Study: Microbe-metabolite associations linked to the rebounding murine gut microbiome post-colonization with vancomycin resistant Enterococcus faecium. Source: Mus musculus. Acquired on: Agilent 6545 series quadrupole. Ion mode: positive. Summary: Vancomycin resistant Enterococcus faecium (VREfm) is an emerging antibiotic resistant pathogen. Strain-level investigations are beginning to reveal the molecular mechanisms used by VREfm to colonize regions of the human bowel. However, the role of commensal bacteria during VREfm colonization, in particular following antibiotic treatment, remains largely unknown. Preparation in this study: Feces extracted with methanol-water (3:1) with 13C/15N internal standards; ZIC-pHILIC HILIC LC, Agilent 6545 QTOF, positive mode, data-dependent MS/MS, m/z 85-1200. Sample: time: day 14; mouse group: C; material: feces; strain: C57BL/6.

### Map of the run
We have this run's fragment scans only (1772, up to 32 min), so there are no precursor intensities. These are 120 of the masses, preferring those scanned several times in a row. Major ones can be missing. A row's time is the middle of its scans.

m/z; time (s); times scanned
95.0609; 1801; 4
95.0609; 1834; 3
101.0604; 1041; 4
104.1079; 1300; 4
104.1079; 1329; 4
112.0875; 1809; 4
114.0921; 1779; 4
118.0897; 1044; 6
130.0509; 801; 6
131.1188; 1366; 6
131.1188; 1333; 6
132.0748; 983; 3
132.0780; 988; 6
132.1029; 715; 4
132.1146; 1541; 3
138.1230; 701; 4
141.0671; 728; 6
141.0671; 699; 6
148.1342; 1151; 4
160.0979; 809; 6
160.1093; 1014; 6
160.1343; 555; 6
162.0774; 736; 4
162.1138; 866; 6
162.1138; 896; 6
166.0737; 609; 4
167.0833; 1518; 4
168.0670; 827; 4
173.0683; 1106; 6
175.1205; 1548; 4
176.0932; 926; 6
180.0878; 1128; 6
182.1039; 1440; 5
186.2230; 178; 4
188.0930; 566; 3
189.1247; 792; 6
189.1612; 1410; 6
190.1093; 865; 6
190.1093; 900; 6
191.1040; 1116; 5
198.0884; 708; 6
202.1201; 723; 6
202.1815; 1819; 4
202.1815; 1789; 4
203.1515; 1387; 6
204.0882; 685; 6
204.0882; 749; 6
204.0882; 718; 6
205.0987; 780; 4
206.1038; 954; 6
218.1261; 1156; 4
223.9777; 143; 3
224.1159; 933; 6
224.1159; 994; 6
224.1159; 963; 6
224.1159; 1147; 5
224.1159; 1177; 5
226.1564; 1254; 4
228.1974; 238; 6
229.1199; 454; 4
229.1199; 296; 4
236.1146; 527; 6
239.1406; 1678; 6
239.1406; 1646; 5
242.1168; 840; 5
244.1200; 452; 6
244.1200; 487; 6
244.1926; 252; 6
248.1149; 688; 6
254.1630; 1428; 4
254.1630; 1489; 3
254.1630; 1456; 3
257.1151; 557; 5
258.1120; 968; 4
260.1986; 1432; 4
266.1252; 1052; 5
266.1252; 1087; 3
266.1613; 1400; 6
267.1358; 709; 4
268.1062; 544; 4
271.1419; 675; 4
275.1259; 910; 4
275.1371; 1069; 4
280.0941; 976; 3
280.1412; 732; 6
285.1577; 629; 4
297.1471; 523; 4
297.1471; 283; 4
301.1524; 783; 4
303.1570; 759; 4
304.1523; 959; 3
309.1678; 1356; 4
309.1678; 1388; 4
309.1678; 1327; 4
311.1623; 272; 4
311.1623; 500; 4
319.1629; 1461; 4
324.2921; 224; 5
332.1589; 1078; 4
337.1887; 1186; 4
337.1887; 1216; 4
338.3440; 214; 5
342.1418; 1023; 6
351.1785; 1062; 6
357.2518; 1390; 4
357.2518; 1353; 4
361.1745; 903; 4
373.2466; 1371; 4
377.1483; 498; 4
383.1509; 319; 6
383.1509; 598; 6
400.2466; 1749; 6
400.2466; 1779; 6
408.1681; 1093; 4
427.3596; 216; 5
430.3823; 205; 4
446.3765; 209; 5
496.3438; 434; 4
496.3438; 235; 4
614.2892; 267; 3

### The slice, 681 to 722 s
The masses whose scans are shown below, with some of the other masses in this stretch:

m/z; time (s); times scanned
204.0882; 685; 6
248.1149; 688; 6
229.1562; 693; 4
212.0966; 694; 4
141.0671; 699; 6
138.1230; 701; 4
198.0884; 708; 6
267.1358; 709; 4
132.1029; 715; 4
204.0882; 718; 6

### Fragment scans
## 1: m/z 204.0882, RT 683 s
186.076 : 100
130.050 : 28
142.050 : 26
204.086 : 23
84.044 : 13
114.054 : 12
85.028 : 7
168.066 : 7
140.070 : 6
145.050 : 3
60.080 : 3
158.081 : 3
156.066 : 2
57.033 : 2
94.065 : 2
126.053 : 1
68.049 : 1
The ion is C8H14NO5+. Estimated probability 1.00. Likely class: Carboxylic acids and derivatives.
Assigned peaks: 84.044 = C4H6NO+; 85.028 = C4H5O2+; 114.054 = C5H8NO2+ loss of C3H6O3; 130.050 = C5H8NO3+ loss of C3H6O2; 140.070 = C7H10NO2+ loss of CH2O2 + H2O; 142.050 = C6H8NO3+ loss of C2H6O2; 168.066 = C8H10NO3+ loss of 2 H2O; 186.076 = C8H12NO4+ loss of H2O; 204.086 = precursor

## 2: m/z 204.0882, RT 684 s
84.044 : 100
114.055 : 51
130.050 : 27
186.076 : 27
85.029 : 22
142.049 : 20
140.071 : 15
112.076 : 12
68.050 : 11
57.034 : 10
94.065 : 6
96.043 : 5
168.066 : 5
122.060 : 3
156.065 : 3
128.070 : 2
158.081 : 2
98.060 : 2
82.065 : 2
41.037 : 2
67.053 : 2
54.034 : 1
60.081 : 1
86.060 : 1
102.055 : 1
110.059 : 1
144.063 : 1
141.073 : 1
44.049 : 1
Level 3: related to the [M+H-H2O]+ ion of Glucosamine, NC1C(O)OC(CO)C(O)C1O, with +C2H2O (+42.0106 Da). That gives C8H14NO5+. The scaffold is a hypothesis.
Assigned peaks: 57.034 = C3H5O+; 68.050 = C4H6N+; 84.044 = C4H6NO+; 85.029 = C4H5O2+; 86.060 = C4H8NO+; 98.060 = C5H8NO+; 102.055 = C4H8NO2+; 112.076 = C6H10NO+ loss of C2H4O4; 114.055 = C5H8NO2+ loss of C3H6O3; 122.060 = C7H8NO+; 128.070 = C6H10NO2+ loss of C2H4O3; 130.050 = C5H8NO3+ loss of C3H6O2; 140.071 = C7H10NO2+ loss of CH2O2 + H2O; 142.049 = C6H8NO3+ loss of C2H6O2; 156.065 = C7H10NO3+ loss of CH4O2; 158.081 = C7H12NO3+ loss of CH2O2; 168.066 = C8H10NO3+ loss of 2 H2O; 186.076 = C8H12NO4+ loss of H2O

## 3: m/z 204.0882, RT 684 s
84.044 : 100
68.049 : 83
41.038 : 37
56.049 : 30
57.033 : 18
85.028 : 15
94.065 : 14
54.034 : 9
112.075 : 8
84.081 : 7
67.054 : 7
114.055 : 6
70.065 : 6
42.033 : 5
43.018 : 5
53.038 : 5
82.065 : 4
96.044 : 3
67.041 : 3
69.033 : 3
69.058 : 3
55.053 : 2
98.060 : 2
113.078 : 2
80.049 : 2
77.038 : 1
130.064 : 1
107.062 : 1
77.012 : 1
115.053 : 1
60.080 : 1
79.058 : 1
Ion C8H14NO5+, likely [M+H]+ of C8H13NO5; structure open. Estimated probability 0.92.
Structure candidates for C8H13NO5 [M+H]+, most likely first: 1-(2,3-dihydroxypropyl)-5-oxopyrrolidine-2-carboxylic acid, O=C(O)C1CCC(=O)N1CC(O)CO, p=8%; 2-(oxiran-2-ylmethylamino)pentanedioic acid, O=C(O)CCC(NCC1CO1)C(=O)O, p=4%; other, p=88%
Assigned peaks: 41.038 = C3H5+; 42.033 = C2H4N+; 43.018 = C2H3O+; 53.038 = C4H5+; 54.034 = C3H4N+; 56.049 = C3H6N+; 57.033 = C3H5O+; 67.054 = C5H7+; 68.049 = C4H6N+; 70.065 = C4H8N+; 84.044 = C4H6NO+; 84.081 = C5H10N+; 85.028 = C4H5O2+; 94.065 = C6H8N+; 112.075 = C6H10NO+ loss of C2H4O4; 114.055 = C5H8NO2+ loss of C3H6O3

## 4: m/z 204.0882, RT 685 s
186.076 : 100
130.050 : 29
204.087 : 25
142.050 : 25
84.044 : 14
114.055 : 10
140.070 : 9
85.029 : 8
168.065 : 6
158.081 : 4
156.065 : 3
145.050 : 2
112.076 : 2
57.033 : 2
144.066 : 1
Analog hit: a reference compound | CC(NC(CCC(N)=O)C(=O)O)C(O)O | [M+H]+ | delta -17.0265 | -H3N. That gives C8H14NO5+. The scaffold is a hypothesis.
Assigned peaks: 57.033 = C3H5O+; 84.044 = C4H6NO+; 85.029 = C4H5O2+; 112.076 = C6H10NO+ loss of C2H4O4; 114.055 = C5H8NO2+ loss of C3H6O3; 130.050 = C5H8NO3+ loss of C3H6O2; 140.070 = C7H10NO2+ loss of CH2O2 + H2O; 142.050 = C6H8NO3+ loss of C2H6O2; 156.065 = C7H10NO3+ loss of CH4O2; 158.081 = C7H12NO3+ loss of CH2O2; 168.065 = C8H10NO3+ loss of 2 H2O; 186.076 = C8H12NO4+ loss of H2O; 204.087 = precursor

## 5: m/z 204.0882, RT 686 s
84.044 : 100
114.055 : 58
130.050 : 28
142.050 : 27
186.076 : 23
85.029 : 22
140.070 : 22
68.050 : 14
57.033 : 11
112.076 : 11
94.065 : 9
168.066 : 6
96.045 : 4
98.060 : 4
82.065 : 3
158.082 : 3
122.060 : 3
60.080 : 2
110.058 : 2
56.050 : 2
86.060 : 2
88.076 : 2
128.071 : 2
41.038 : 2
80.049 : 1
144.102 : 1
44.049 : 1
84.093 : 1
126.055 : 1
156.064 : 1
Ion C8H14NO5+, likely [M+H]+ of C8H13NO5; structure open. Estimated probability 0.96.
Structure candidates for C8H13NO5 [M+H]+, most likely first: 1-(2,3-dihydroxypropyl)-5-oxopyrrolidine-2-carboxylic acid, O=C(O)C1CCC(=O)N1CC(O)CO, p=32%; 3-hydroxy-2-(4-hydroxy-2-oxopyrrolidin-1-yl)butanoic acid, CC(O)C(C(=O)O)N1CC(O)CC1=O, p=4%; O=C(O)CN1C(=O)CCC1C(O)CO (in silico), p=3%; other, p=61%
Assigned peaks: 57.033 = C3H5O+; 68.050 = C4H6N+; 84.044 = C4H6NO+; 85.029 = C4H5O2+; 94.065 = C6H8N+; 96.045 = C5H6NO+; 112.076 = C6H10NO+ loss of C2H4O4; 114.055 = C5H8NO2+ loss of C3H6O3; 130.050 = C5H8NO3+ loss of C3H6O2; 140.070 = C7H10NO2+ loss of CH2O2 + H2O; 142.050 = C6H8NO3+ loss of C2H6O2; 168.066 = C8H10NO3+ loss of 2 H2O; 186.076 = C8H12NO4+ loss of H2O

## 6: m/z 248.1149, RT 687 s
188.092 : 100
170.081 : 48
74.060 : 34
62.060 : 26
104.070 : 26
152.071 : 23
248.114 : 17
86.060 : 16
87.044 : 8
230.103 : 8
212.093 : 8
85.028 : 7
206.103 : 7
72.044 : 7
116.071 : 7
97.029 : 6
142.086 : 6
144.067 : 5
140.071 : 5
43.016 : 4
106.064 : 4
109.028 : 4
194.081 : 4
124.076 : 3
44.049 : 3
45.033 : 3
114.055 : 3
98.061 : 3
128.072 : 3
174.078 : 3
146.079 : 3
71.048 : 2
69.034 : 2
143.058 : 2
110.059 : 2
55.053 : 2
The ion is C10H18NO6+. Estimated probability 1.00.
Assigned peaks: 62.060 = C2H8NO+; 72.044 = C3H6NO+; 74.060 = C3H8NO+; 85.028 = C4H5O2+; 86.060 = C4H8NO+; 87.044 = C4H7O2+; 97.029 = C5H5O2+; 104.070 = C4H10NO2+; 116.071 = C5H10NO2+; 140.071 = C7H10NO2+; 142.086 = C7H12NO2+; 152.071 = C8H10NO2+; 170.081 = C8H12NO3+ loss of C2H6O3; 188.092 = C8H14NO4+ loss of C2H4O2; 206.103 = C8H16NO5+ loss of C2H2O; 230.103 = C10H16NO5+ loss of H2O; 248.114 = precursor

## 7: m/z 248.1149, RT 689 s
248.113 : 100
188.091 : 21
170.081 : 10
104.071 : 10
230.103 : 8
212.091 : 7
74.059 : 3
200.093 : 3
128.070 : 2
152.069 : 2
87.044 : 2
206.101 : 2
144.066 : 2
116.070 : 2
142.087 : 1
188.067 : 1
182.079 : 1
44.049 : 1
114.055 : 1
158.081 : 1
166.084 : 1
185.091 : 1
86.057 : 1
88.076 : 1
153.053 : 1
The ion is C10H18NO6+. Estimated probability 1.00.
Assigned peaks: 74.059 = C3H8NO+; 87.044 = C4H7O2+; 104.071 = C4H10NO2+; 116.070 = C5H10NO2+; 128.070 = C6H10NO2+; 142.087 = C7H12NO2+; 144.066 = C6H10NO3+; 170.081 = C8H12NO3+ loss of C2H6O3; 188.091 = C8H14NO4+ loss of C2H4O2; 200.093 = C9H14NO4+ loss of CH4O2; 212.091 = C10H14NO4+ loss of 2 H2O; 230.103 = C10H16NO5+ loss of H2O; 248.113 = precursor

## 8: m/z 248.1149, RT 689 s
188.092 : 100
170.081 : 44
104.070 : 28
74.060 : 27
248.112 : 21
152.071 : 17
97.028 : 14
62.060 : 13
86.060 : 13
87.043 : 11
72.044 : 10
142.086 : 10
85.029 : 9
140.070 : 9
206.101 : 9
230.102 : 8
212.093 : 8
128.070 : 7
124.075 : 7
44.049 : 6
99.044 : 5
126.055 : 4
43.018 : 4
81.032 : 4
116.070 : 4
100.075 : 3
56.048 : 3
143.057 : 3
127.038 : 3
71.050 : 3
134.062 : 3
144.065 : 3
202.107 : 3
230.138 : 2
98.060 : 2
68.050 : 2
The ion is C10H18NO6+. Estimated probability 1.00.
Assigned peaks: 44.049 = C2H6N+; 62.060 = C2H8NO+; 72.044 = C3H6NO+; 74.060 = C3H8NO+; 85.029 = C4H5O2+; 86.060 = C4H8NO+; 87.043 = C4H7O2+; 97.028 = C5H5O2+; 99.044 = C5H7O2+; 104.070 = C4H10NO2+; 124.075 = C7H10NO+; 126.055 = C6H8NO2+; 128.070 = C6H10NO2+; 140.070 = C7H10NO2+; 142.086 = C7H12NO2+; 152.071 = C8H10NO2+; 170.081 = C8H12NO3+ loss of C2H6O3; 188.092 = C8H14NO4+ loss of C2H4O2; 206.101 = C8H16NO5+ loss of C2H2O; 230.102 = C10H16NO5+ loss of H2O; 248.112 = precursor

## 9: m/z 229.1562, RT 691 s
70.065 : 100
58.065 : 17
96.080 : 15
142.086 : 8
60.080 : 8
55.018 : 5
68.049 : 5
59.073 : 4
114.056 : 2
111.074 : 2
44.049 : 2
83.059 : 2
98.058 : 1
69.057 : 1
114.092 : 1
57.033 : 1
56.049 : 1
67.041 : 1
The ion is C11H21N2O3+. Estimated probability 0.99. Likely class: Carboxylic acids and derivatives.
Assigned peaks: 55.018 = C3H3O+; 58.065 = C3H8N+; 60.080 = C3H10N+; 68.049 = C4H6N+; 70.065 = C4H8N+; 96.080 = C6H10N+; 142.086 = C7H12NO2+ loss of C4H9NO

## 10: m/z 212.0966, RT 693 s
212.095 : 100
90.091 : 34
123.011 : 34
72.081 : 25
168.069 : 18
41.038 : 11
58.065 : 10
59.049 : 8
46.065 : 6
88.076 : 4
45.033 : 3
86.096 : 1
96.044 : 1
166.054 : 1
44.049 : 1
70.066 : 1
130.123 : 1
The ion is C7H18NO4S+. Estimated probability 1.00. Likely class: Organic sulfonic acids and derivatives.
Assigned peaks: 41.038 = C3H5+; 45.033 = C2H5O+; 46.065 = C2H8N+; 58.065 = C3H8N+; 59.049 = C3H7O+; 72.081 = C4H10N+; 86.096 = C5H12N+; 88.076 = C4H10NO+; 90.091 = C4H12NO+; 123.011 = C3H7O3S+ loss of C4H11NO; 168.069 = C5H14NO3S+ loss of C2H4O; 212.095 = precursor

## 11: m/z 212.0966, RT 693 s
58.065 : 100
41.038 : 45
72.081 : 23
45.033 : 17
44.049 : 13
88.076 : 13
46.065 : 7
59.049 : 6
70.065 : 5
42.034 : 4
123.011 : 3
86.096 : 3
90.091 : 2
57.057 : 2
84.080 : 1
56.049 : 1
The ion is C7H18NO4S+. Estimated probability 0.98. Likely class: Organic sulfonic acids and derivatives.
Assigned peaks: 41.038 = C3H5+; 44.049 = C2H6N+; 45.033 = C2H5O+; 46.065 = C2H8N+; 58.065 = C3H8N+; 59.049 = C3H7O+; 70.065 = C4H8N+; 72.081 = C4H10N+; 88.076 = C4H10NO+

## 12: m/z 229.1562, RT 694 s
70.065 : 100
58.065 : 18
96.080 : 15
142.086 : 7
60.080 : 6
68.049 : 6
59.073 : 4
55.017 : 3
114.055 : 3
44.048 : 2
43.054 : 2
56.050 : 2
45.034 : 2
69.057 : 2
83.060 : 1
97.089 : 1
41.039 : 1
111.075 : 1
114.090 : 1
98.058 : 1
The ion is C11H21N2O3+. Estimated probability 0.99. Likely class: Carboxylic acids and derivatives.
Assigned peaks: 58.065 = C3H8N+; 60.080 = C3H10N+; 68.049 = C4H6N+; 70.065 = C4H8N+; 96.080 = C6H10N+; 142.086 = C7H12NO2+ loss of C4H9NO

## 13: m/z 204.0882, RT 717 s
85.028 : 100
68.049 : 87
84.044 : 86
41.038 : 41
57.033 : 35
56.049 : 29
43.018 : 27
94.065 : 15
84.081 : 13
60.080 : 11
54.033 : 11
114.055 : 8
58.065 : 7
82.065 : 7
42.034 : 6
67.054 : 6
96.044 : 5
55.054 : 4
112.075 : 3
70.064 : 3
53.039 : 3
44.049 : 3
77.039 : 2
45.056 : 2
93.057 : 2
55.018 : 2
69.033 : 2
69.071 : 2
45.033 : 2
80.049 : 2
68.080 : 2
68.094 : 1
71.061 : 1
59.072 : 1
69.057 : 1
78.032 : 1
The ion is C8H14NO5+. Estimated probability 1.00.
Assigned peaks: 41.038 = C3H5+; 42.034 = C2H4N+; 43.018 = C2H3O+; 54.033 = C3H4N+; 55.054 = C4H7+; 56.049 = C3H6N+; 57.033 = C3H5O+; 58.065 = C3H8N+; 60.080 = C3H10N+; 67.054 = C5H7+; 68.049 = C4H6N+; 82.065 = C5H8N+; 84.044 = C4H6NO+; 84.081 = C5H10N+; 85.028 = C4H5O2+; 94.065 = C6H8N+; 96.044 = C5H6NO+; 114.055 = C5H8NO2+ loss of C3H6O3

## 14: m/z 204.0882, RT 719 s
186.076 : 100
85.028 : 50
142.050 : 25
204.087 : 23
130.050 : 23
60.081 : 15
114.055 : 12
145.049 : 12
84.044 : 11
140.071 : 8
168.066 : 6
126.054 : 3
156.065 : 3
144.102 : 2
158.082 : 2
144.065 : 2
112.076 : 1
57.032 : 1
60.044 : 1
The ion is C8H14NO5+. Estimated probability 1.00.
Assigned peaks: 60.081 = C3H10N+; 84.044 = C4H6NO+; 85.028 = C4H5O2+; 114.055 = C5H8NO2+ loss of C3H6O3; 130.050 = C5H8NO3+ loss of C3H6O2; 140.071 = C7H10NO2+ loss of CH2O2 + H2O; 142.050 = C6H8NO3+ loss of C2H6O2; 145.049 = C6H9O4+ loss of C2H5NO; 168.066 = C8H10NO3+ loss of 2 H2O; 186.076 = C8H12NO4+ loss of H2O; 204.087 = precursor

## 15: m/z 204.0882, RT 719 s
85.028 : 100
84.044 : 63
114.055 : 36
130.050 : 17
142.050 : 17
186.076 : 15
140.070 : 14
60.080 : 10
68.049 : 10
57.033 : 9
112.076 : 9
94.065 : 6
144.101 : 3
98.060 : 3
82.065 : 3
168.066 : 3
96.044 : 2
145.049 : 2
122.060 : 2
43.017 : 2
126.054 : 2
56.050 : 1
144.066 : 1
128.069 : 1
The ion is C8H14NO5+. Estimated probability 0.99. Likely class: Carboxylic acids and derivatives.
Structure candidates for C8H13NO5 [M+H]+, most likely first: 1-(2,3-dihydroxypropyl)-5-oxopyrrolidine-2-carboxylic acid, O=C(O)C1CCC(=O)N1CC(O)CO, p=20%; 2-(oxiran-2-ylmethylamino)pentanedioic acid, O=C(O)CCC(NCC1CO1)C(=O)O, p=7%; other, p=73%
Assigned peaks: 57.033 = C3H5O+; 60.080 = C3H10N+; 68.049 = C4H6N+; 84.044 = C4H6NO+; 85.028 = C4H5O2+; 94.065 = C6H8N+; 112.076 = C6H10NO+ loss of C2H4O4; 114.055 = C5H8NO2+ loss of C3H6O3; 130.050 = C5H8NO3+ loss of C3H6O2; 140.070 = C7H10NO2+ loss of CH2O2 + H2O; 142.050 = C6H8NO3+ loss of C2H6O2; 186.076 = C8H12NO4+ loss of H2O

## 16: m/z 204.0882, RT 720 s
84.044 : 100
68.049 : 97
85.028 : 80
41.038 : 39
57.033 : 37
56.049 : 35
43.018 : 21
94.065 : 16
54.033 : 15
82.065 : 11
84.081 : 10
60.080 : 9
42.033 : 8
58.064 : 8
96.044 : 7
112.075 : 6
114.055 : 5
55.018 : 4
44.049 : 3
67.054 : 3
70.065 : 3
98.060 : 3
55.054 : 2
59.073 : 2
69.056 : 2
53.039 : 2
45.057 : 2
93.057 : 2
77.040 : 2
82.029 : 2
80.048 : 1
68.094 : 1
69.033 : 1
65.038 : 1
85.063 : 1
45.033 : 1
The ion is C8H14NO5+. Estimated probability 1.00.
Assigned peaks: 41.038 = C3H5+; 42.033 = C2H4N+; 43.018 = C2H3O+; 54.033 = C3H4N+; 56.049 = C3H6N+; 57.033 = C3H5O+; 58.064 = C3H8N+; 60.080 = C3H10N+; 68.049 = C4H6N+; 82.065 = C5H8N+; 84.044 = C4H6NO+; 84.081 = C5H10N+; 85.028 = C4H5O2+; 94.065 = C6H8N+; 96.044 = C5H6NO+; 112.075 = C6H10NO+ loss of C2H4O4; 114.055 = C5H8NO2+ loss of C3H6O3

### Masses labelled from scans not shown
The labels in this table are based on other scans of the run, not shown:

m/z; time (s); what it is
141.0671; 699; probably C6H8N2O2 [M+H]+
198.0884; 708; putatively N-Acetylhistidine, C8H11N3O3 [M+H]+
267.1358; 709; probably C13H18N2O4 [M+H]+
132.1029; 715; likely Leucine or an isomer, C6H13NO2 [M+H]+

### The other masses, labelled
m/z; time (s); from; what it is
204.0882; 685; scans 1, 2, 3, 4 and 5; probably C8H13NO5 [M+H]+
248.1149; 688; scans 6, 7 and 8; C10H18NO6+
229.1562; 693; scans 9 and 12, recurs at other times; C11H21N2O3+ (perhaps background, or a peak's tail)
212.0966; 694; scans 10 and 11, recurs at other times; C7H18NO4S+ (perhaps background, or a peak's tail)
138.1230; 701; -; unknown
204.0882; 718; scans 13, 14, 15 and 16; C8H14NO5+